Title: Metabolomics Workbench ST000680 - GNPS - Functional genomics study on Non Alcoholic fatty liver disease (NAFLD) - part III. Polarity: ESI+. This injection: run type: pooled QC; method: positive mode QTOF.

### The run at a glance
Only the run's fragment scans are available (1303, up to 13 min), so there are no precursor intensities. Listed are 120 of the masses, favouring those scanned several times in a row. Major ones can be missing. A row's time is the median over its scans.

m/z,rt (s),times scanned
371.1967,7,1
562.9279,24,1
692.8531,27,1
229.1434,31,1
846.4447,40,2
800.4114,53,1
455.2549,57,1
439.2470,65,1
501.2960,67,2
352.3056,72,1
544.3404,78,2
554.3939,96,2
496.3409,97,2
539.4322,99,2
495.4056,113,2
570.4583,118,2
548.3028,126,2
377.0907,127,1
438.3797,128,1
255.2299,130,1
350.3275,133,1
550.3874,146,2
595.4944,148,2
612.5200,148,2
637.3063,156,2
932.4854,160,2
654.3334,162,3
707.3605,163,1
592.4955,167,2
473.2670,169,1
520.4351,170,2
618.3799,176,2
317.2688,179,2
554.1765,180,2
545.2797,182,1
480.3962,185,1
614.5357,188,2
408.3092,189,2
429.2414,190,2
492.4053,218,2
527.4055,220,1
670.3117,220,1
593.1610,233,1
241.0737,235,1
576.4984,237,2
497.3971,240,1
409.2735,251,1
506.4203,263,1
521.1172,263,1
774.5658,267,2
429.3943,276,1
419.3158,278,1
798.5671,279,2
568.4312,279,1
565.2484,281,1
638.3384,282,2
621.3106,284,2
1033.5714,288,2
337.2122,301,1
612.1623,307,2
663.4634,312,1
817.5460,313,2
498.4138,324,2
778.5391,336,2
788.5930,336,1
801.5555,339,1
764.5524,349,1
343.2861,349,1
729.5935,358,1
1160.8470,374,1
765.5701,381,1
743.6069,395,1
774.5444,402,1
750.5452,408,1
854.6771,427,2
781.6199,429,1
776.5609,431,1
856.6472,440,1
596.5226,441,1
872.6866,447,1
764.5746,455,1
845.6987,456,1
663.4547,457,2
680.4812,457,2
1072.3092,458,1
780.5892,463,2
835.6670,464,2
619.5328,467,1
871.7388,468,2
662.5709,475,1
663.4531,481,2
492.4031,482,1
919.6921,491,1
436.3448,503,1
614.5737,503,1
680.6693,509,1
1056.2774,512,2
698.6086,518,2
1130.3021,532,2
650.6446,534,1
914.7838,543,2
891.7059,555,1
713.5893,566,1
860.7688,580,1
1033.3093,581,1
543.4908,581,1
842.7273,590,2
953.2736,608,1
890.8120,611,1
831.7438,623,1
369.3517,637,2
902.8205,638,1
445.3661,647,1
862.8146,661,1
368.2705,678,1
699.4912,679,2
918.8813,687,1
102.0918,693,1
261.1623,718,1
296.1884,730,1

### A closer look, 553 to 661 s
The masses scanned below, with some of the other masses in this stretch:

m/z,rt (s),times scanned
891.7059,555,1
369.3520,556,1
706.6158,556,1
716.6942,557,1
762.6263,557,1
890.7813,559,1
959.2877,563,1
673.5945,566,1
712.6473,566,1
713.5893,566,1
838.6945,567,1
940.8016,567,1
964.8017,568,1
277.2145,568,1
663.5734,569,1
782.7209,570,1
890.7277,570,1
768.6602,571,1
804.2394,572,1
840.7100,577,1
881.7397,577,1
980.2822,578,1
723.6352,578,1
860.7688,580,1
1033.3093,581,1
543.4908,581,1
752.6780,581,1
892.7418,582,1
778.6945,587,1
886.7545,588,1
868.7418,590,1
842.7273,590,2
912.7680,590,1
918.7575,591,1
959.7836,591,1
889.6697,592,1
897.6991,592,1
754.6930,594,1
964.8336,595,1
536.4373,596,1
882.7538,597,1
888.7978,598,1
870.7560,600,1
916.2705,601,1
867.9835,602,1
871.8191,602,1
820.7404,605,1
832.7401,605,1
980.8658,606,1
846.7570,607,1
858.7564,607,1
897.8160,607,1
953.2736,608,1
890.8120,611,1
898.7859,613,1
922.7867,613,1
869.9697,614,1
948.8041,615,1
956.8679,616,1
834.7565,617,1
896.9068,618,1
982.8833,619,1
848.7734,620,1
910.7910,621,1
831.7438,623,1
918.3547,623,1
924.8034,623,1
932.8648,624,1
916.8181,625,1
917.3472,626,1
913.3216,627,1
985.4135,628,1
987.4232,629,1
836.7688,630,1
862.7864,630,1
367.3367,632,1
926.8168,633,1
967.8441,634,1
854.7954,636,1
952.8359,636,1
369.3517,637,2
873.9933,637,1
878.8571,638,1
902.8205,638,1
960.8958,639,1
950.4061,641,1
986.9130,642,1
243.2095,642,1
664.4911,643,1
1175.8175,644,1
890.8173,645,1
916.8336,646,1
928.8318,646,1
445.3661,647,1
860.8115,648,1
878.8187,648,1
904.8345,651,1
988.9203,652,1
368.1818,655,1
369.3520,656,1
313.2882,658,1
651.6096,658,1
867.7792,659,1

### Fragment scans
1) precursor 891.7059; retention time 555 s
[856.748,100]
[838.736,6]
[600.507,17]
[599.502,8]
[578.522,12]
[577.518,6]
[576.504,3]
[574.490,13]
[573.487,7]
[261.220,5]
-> Ion formula probably C55H96NaO7+. This ion alone may not settle the call.

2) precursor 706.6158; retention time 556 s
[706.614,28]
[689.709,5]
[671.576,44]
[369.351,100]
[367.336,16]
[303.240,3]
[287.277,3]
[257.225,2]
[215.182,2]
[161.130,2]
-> [M+NH4]+ of CE 20:4;O, C47H76O3.
Peak assignments:
- m/z 367.336 C27H43+
- m/z 369.351 C27H45+
- m/z 671.576 C47H75O2+ (loss of H2O + NH3)
- m/z 706.614 C47H80NO3+ (precursor)

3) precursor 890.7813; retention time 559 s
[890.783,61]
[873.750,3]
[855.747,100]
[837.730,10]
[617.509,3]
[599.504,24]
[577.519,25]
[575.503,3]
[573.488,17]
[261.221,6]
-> Likely formula C55H100O7 ([M+NH4]+, ion C55H104NO7+). Likely class: Glycerolipids.
Peak assignments:
- m/z 261.221 C18H29O+
- m/z 573.488 C37H65O4+
- m/z 577.519 C37H69O4+
- m/z 837.730 C55H97O5+ (loss of 2 H2O + NH3)
- m/z 855.747 C55H99O6+ (loss of H2O + NH3)
- m/z 890.783 C55H104NO7+ (precursor)

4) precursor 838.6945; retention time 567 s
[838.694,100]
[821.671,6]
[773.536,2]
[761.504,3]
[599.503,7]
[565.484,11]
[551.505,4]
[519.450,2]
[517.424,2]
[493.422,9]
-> [M+NH4]+ of TG 50:7, C53H88O6 (rule-based lipid annotation).
Peak assignments:
- m/z 517.424 C33H57O4+
- m/z 551.505 C35H67O4+
- m/z 565.484 C35H65O5+
- m/z 599.503 C39H67O4+
- m/z 838.694 C53H92NO6+ (precursor)

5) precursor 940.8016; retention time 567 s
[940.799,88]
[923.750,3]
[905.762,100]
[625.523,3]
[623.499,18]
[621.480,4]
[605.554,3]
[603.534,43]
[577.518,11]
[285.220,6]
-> Ion formula probably C59H106NO7+.
Peak assignments:
- m/z 285.220 C20H29O+
- m/z 577.518 C37H69O4+
- m/z 603.534 C39H71O4+
- m/z 623.499 C41H67O4+
- m/z 905.762 C59H101O6+ (loss of H2O + NH3)
- m/z 940.799 C59H106NO7+ (precursor)

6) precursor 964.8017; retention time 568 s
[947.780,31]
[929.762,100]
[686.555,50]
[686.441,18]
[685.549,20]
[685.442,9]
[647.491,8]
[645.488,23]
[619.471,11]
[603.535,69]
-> Ion formula probably C61H106NO7+.
Peak assignments:
- m/z 603.535 C39H71O4+
- m/z 619.471 C41H63O4+
- m/z 929.762 C61H101O6+ (loss of H2O + NH3)

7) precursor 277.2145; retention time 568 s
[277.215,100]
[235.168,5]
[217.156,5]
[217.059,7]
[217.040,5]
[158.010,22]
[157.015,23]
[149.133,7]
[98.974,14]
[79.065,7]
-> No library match. No formula scored well. Losses from the precursor: C3H6 to 235.168.

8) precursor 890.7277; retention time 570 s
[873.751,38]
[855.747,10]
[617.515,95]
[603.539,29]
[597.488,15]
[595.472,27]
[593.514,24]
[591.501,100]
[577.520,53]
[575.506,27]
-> Ion formula C57H96NO6+; adduct and structure open. Likely class: Glycerolipids.
Peak assignments:
- m/z 575.506 C40H65NO+•
- m/z 577.520 C37H69O4+
- m/z 593.514 C37H69O5+
- m/z 595.472 C39H63O4+
- m/z 597.488 C39H65O4+

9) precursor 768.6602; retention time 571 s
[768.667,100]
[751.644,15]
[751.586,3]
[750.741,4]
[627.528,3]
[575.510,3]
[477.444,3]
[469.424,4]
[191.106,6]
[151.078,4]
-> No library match. No formula scored well.

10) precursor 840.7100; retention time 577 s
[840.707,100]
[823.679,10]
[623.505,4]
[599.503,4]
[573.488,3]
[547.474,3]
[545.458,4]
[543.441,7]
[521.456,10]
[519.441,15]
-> Ion formula C53H94NO6+; adduct and structure open. Likely class: Glycerolipids.
Peak assignments:
- m/z 519.441 C33H59O4+
- m/z 521.456 C33H61O4+
- m/z 543.441 C35H59O4+
- m/z 545.458 C35H61O4+
- m/z 573.488 C37H65O4+
- m/z 599.503 C39H67O4+
- m/z 623.505 C41H67O4+
- m/z 823.679 C53H91O6+ (loss of NH3)
- m/z 840.707 C53H94NO6+ (precursor)

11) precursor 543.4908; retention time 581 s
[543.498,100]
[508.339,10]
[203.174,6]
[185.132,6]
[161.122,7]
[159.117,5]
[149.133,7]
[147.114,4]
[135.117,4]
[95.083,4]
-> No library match. No formula scored well. Low-mass fragments fit 159.117 C12H15+, 149.133 C11H17+, 135.117 C10H15+.

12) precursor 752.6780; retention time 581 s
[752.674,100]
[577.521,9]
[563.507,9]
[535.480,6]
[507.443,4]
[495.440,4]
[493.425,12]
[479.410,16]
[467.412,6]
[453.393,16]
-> [M+NH4]+ of TG 43:1, C46H86O6 (rule-based lipid annotation).
Peak assignments:
- m/z 453.393 C28H53O4+
- m/z 479.410 C30H55O4+
- m/z 493.425 C31H57O4+
- m/z 495.440 C31H59O4+
- m/z 507.443 C32H59O4+
- m/z 577.521 C37H69O4+
- m/z 752.674 C46H90NO6+ (precursor)

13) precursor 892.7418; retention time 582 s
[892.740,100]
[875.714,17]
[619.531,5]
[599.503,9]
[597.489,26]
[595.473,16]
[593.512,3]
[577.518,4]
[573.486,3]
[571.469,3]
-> Ion formula C57H98NO6+; adduct and structure open. Likely class: Glycerolipids.
Peak assignments:
- m/z 571.469 C37H63O4+
- m/z 573.486 C37H65O4+
- m/z 577.518 C37H69O4+
- m/z 593.512 C37H69O5+
- m/z 595.473 C39H63O4+
- m/z 597.489 C39H65O4+
- m/z 599.503 C39H67O4+
- m/z 875.714 C57H95O6+ (loss of NH3)
- m/z 892.740 C57H98NO6+ (precursor)

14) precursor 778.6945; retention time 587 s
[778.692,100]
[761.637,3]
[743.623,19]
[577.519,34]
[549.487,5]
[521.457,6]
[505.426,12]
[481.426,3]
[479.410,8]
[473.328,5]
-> [M+NH4]+ of TG 45:2, C48H88O6 (rule-based lipid annotation).
Peak assignments:
- m/z 479.410 C30H55O4+
- m/z 481.426 C30H57O4+
- m/z 505.426 C32H57O4+
- m/z 521.457 C33H61O4+
- m/z 549.487 C35H65O4+
- m/z 577.519 C37H69O4+
- m/z 778.692 C48H92NO6+ (precursor)

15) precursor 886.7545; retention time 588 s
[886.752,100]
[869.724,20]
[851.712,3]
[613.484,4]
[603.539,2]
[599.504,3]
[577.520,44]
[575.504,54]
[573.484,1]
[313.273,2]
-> Ion formula probably C55H100NO7+.
Peak assignments:
- m/z 575.504 C37H67O4+
- m/z 577.520 C37H69O4+
- m/z 599.504 C39H67O4+
- m/z 613.484 C39H65O5+
- m/z 851.712 C55H95O6+ (loss of H2O + NH3)
- m/z 869.724 C55H97O7+ (loss of NH3)
- m/z 886.752 C55H100NO7+ (precursor)

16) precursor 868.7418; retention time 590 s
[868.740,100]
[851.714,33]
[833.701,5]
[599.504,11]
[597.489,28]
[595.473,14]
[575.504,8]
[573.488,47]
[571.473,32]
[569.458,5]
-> Level 3: TG 52:6 | C55H94O6 | [M+NH4]+.
Peak assignments:
- m/z 569.458 C37H61O4+
- m/z 571.473 C37H63O4+
- m/z 573.488 C37H65O4+
- m/z 575.504 C37H67O4+
- m/z 595.473 C39H63O4+
- m/z 597.489 C39H65O4+
- m/z 599.504 C39H67O4+
- m/z 833.701 C55H93O5+ (loss of H2O + NH3)
- m/z 851.714 C55H95O6+ (loss of NH3)
- m/z 868.740 C55H98NO6+ (precursor)

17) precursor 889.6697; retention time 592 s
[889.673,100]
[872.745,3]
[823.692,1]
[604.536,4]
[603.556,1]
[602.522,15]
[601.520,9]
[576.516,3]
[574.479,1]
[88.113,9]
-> Elutes with scan 16, and together they fit one molecule, C55H94O6, as [M+NH4]+ there and [M+K]+ here. The ion is then C55H94KO6+.

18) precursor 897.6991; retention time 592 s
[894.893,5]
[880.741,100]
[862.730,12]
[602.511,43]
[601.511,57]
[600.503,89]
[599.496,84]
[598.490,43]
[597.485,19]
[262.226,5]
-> Ion formula C57H94NaO6+; adduct and structure open. This ion alone may not settle the call.

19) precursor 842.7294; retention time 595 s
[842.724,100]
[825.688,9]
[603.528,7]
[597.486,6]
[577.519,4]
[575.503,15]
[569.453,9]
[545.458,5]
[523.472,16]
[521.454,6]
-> Level 3: TG 50:5 | C53H92O6 | [M+NH4]+.
Peak assignments:
- m/z 521.454 C33H61O4+
- m/z 523.472 C33H63O4+
- m/z 545.458 C35H61O4+
- m/z 569.453 C37H61O4+
- m/z 575.503 C37H67O4+
- m/z 577.519 C37H69O4+
- m/z 597.486 C39H65O4+
- m/z 842.724 C53H96NO6+ (precursor)

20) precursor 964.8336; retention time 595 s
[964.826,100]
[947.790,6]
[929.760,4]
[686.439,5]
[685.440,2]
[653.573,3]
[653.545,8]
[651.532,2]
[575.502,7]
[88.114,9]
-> Ion formula probably C62H110NO6+.

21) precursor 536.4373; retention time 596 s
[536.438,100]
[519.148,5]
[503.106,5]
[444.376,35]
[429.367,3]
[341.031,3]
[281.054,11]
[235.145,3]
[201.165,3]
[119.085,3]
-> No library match. No formula scored well. Low-mass fragments fit 119.085 C9H11+.

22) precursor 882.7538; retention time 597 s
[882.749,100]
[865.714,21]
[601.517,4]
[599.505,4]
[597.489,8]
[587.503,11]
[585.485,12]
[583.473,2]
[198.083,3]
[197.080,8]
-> Ion formula C56H100NO6+; adduct and structure open. Likely class: Glycerolipids.
Peak assignments:
- m/z 197.080 C10H13O4+
- m/z 583.473 C38H63O4+
- m/z 585.485 C38H65O4+
- m/z 587.503 C38H67O4+
- m/z 597.489 C39H65O4+
- m/z 599.505 C39H67O4+
- m/z 601.517 C39H69O4+
- m/z 882.749 C56H100NO6+ (precursor)

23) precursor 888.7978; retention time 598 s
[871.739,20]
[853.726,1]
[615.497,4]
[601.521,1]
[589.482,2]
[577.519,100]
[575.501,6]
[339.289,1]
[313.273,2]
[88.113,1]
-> Likely formula C56H102O6 ([M+NH4]+, ion C56H106NO6+).
Peak assignments:
- m/z 575.501 C37H67O4+
- m/z 577.519 C37H69O4+

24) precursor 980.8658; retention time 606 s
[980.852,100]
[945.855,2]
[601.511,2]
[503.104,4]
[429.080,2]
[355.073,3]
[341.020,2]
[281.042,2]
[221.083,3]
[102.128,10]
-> Ion formula probably C63H114NO6+.

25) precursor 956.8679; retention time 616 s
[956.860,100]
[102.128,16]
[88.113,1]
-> Ion formula probably C61H114NO6+. Likely class: Glycerolipids. A better scan would help confirm this.

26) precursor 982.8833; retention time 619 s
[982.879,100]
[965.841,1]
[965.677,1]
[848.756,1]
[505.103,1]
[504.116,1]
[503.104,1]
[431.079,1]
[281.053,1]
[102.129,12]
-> Ion formula probably C63H116NO6+. A better scan would help confirm this.
Peak assignments:
- m/z 848.756 C57H100O4+•
- m/z 982.879 C63H116NO6+ (precursor)

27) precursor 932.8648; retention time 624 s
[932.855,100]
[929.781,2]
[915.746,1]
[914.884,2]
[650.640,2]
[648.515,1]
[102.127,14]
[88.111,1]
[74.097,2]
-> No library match. No formula scored well. Low-mass fragments fit 102.127 C6H16N+, 88.111 C5H14N+.

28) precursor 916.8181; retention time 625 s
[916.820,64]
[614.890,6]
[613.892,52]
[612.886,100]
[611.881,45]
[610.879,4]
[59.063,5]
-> Ion formula probably C58H108NO6+. What was isolated is the M+2 isotope of that ion.

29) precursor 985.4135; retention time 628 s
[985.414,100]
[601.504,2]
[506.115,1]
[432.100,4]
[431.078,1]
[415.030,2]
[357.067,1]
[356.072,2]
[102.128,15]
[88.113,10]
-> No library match. No formula scored well. Low-mass fragments fit 102.128 C6H16N+.

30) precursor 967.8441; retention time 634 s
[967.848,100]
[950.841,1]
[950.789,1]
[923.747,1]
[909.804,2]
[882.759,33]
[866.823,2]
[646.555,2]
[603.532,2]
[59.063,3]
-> Ion formula probably C61H111N2O6+. This ion alone may not settle the call.

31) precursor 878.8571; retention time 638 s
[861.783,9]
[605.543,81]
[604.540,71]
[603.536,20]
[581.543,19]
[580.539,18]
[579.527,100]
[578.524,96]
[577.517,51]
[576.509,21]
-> Ion formula probably C56H112NO5+.

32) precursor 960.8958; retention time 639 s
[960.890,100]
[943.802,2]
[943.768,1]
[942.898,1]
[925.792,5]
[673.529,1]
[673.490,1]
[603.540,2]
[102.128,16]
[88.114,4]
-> Ion formula probably C61H118NO6+. A better scan would help confirm this.

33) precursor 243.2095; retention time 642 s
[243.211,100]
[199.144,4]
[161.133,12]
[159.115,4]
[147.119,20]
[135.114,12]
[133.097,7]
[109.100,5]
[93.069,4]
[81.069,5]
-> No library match. No formula scored well. Low-mass fragments fit 161.133 C12H17+, 109.100 C8H13+, 93.069 C7H9+, 81.069 C6H9+.

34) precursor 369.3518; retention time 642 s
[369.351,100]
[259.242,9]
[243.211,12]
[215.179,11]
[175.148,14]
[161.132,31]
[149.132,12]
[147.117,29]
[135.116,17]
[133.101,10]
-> Ion formula C27H45+; adduct and structure open. Likely class: Steroids and steroid derivatives.
Peak assignments:
- m/z 133.101 C10H13+
- m/z 135.116 C10H15+
- m/z 147.117 C11H15+
- m/z 149.132 C11H17+
- m/z 161.132 C12H17+
- m/z 175.148 C13H19+
- m/z 215.179 C16H23+
- m/z 243.211 C18H27+
- m/z 259.242 C19H31+
- m/z 369.351 C27H45+ (precursor)

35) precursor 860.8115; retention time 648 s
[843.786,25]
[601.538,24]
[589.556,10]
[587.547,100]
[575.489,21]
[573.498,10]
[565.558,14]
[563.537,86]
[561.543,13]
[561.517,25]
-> Ion formula probably C55H106NO5+. A better scan would help confirm this.
Peak assignments:
- m/z 563.537 C37H71O3+
- m/z 575.489 C36H65NO4+•
- m/z 589.556 C39H73O3+

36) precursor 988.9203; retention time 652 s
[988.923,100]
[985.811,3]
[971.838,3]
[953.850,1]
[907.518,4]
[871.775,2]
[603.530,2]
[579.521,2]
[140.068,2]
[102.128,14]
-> Ion formula probably C63H120NO6+. What was isolated is the M+2 isotope of that ion.

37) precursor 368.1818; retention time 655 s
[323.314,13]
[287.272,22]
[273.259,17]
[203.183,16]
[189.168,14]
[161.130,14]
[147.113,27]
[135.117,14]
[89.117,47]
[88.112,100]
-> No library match. No formula scored well. Low-mass fragments fit 147.113 C6H15N2O2+, 135.117 C10H15+, 88.112 C5H14N+.

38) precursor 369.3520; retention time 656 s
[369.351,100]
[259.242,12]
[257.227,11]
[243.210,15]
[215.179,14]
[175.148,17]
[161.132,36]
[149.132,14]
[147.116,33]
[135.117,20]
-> Ion formula C27H45+; adduct and structure open. Likely class: Steroids and steroid derivatives.
Peak assignments:
- m/z 135.117 C10H15+
- m/z 147.116 C11H15+
- m/z 149.132 C11H17+
- m/z 161.132 C12H17+
- m/z 175.148 C13H19+
- m/z 215.179 C16H23+
- m/z 243.210 C18H27+
- m/z 257.227 C19H29+
- m/z 259.242 C19H31+
- m/z 369.351 C27H45+ (precursor)

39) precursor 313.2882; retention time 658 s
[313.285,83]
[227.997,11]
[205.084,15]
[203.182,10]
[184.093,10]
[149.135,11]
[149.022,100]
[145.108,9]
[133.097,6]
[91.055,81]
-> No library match. No formula scored well.

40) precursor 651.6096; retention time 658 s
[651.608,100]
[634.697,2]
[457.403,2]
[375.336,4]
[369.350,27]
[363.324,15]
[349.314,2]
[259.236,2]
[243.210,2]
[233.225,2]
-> Tentatively the lipid CE 18:1 (C45H78O2, [M+H]+). A better scan would help confirm this.
Peak assignments:
- m/z 243.210 C18H27+
- m/z 363.324 C24H43O2+
- m/z 369.350 C27H45+
- m/z 457.403 C31H53O2+
- m/z 651.608 C45H79O2+ (precursor)

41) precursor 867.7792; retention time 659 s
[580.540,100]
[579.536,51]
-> Ion formula probably C55H104NaO5+.
Peak assignments:
- m/z 579.536 C37H71O4+

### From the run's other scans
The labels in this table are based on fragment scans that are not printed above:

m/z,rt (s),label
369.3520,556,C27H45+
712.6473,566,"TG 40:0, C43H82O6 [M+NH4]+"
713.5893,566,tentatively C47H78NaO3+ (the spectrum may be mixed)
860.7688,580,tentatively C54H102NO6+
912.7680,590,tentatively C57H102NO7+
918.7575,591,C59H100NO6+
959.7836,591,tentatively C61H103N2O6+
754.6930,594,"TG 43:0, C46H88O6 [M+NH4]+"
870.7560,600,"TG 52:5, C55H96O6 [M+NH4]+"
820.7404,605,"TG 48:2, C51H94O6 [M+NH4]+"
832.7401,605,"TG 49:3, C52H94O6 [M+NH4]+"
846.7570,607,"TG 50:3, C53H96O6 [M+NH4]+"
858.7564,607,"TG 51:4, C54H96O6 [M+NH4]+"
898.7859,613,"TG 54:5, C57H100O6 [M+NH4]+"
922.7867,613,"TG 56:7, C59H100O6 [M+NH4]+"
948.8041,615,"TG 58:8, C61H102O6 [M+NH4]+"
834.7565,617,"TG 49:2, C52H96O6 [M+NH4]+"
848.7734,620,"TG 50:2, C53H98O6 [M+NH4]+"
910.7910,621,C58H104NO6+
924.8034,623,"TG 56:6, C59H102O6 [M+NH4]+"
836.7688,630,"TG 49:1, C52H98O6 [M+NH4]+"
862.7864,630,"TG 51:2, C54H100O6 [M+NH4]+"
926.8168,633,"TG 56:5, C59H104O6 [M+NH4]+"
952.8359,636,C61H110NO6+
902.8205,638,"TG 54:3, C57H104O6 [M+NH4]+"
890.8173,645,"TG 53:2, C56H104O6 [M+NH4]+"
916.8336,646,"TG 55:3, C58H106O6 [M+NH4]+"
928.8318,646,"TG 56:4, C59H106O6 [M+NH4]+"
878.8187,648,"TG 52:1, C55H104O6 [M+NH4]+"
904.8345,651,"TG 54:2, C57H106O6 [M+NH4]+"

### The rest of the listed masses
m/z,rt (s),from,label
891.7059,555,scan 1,tentatively C55H96NaO7+
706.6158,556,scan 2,"CE 20:4;O, C47H76O3 [M+NH4]+"
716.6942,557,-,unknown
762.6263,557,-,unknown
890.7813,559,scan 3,probably C55H100O7 [M+NH4]+
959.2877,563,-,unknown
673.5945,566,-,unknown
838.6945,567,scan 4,"TG 50:7, C53H88O6 [M+NH4]+"
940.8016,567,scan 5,tentatively C59H106NO7+
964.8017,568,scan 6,tentatively C61H106NO7+
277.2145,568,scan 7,unknown
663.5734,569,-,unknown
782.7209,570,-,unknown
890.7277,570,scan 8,C57H96NO6+
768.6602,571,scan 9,unknown
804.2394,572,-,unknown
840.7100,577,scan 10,C53H94NO6+
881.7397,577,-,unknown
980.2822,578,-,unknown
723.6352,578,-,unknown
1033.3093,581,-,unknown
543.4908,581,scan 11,unknown
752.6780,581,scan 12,"TG 43:1, C46H86O6 [M+NH4]+"
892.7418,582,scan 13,C57H98NO6+
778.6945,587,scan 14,"TG 45:2, C48H88O6 [M+NH4]+"
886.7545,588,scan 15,tentatively C55H100NO7+
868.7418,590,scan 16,"TG 52:6, C55H94O6 [M+NH4]+"
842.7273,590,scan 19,"TG 50:5, C53H92O6 [M+NH4]+"
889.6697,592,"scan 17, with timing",probably [M+K]+ of the molecule that gives 868.7418 (TG 52:6)
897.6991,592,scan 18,probably C57H94NaO6+
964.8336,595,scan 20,tentatively C62H110NO6+
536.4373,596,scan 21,unknown
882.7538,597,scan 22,C56H100NO6+
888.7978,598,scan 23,probably C56H102O6 [M+NH4]+
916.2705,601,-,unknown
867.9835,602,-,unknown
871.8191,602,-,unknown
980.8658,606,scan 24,tentatively C63H114NO6+
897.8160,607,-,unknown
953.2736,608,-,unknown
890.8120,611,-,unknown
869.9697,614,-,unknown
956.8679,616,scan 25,tentatively C61H114NO6+
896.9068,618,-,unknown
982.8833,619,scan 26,tentatively C63H116NO6+
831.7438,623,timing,probably [M+H]+ of the molecule that gives 848.7734 (TG 50:2)
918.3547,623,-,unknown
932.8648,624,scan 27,unknown
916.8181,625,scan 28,perhaps an isotope peak of C58H108NO6+
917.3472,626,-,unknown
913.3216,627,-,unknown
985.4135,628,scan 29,unknown
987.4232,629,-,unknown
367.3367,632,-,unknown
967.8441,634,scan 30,tentatively C61H111N2O6+
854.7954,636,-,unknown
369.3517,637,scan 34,C27H45+
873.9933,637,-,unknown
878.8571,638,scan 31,tentatively C56H112NO5+
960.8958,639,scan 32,tentatively C61H118NO6+
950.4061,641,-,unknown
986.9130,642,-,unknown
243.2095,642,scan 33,unknown
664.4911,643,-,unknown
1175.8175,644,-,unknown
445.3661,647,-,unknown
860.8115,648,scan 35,tentatively C55H106NO5+
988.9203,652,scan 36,perhaps an isotope peak of C63H120NO6+
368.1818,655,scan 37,unknown
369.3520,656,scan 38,C27H45+
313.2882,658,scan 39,unknown
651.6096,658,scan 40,"tentatively CE 18:1, C45H78O2 [M+H]+"
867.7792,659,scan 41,tentatively C55H104NaO5+

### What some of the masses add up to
- At 590 s, 2 masses probably come from one molecule, TG 52:6 (C55H94O6): 868.7418 [M+NH4]+ and 889.6697 [M+K]+.
- At 620 s, 2 masses probably come from one molecule, TG 50:2 (C53H98O6): 848.7734 [M+NH4]+ and 831.7438 [M+H]+.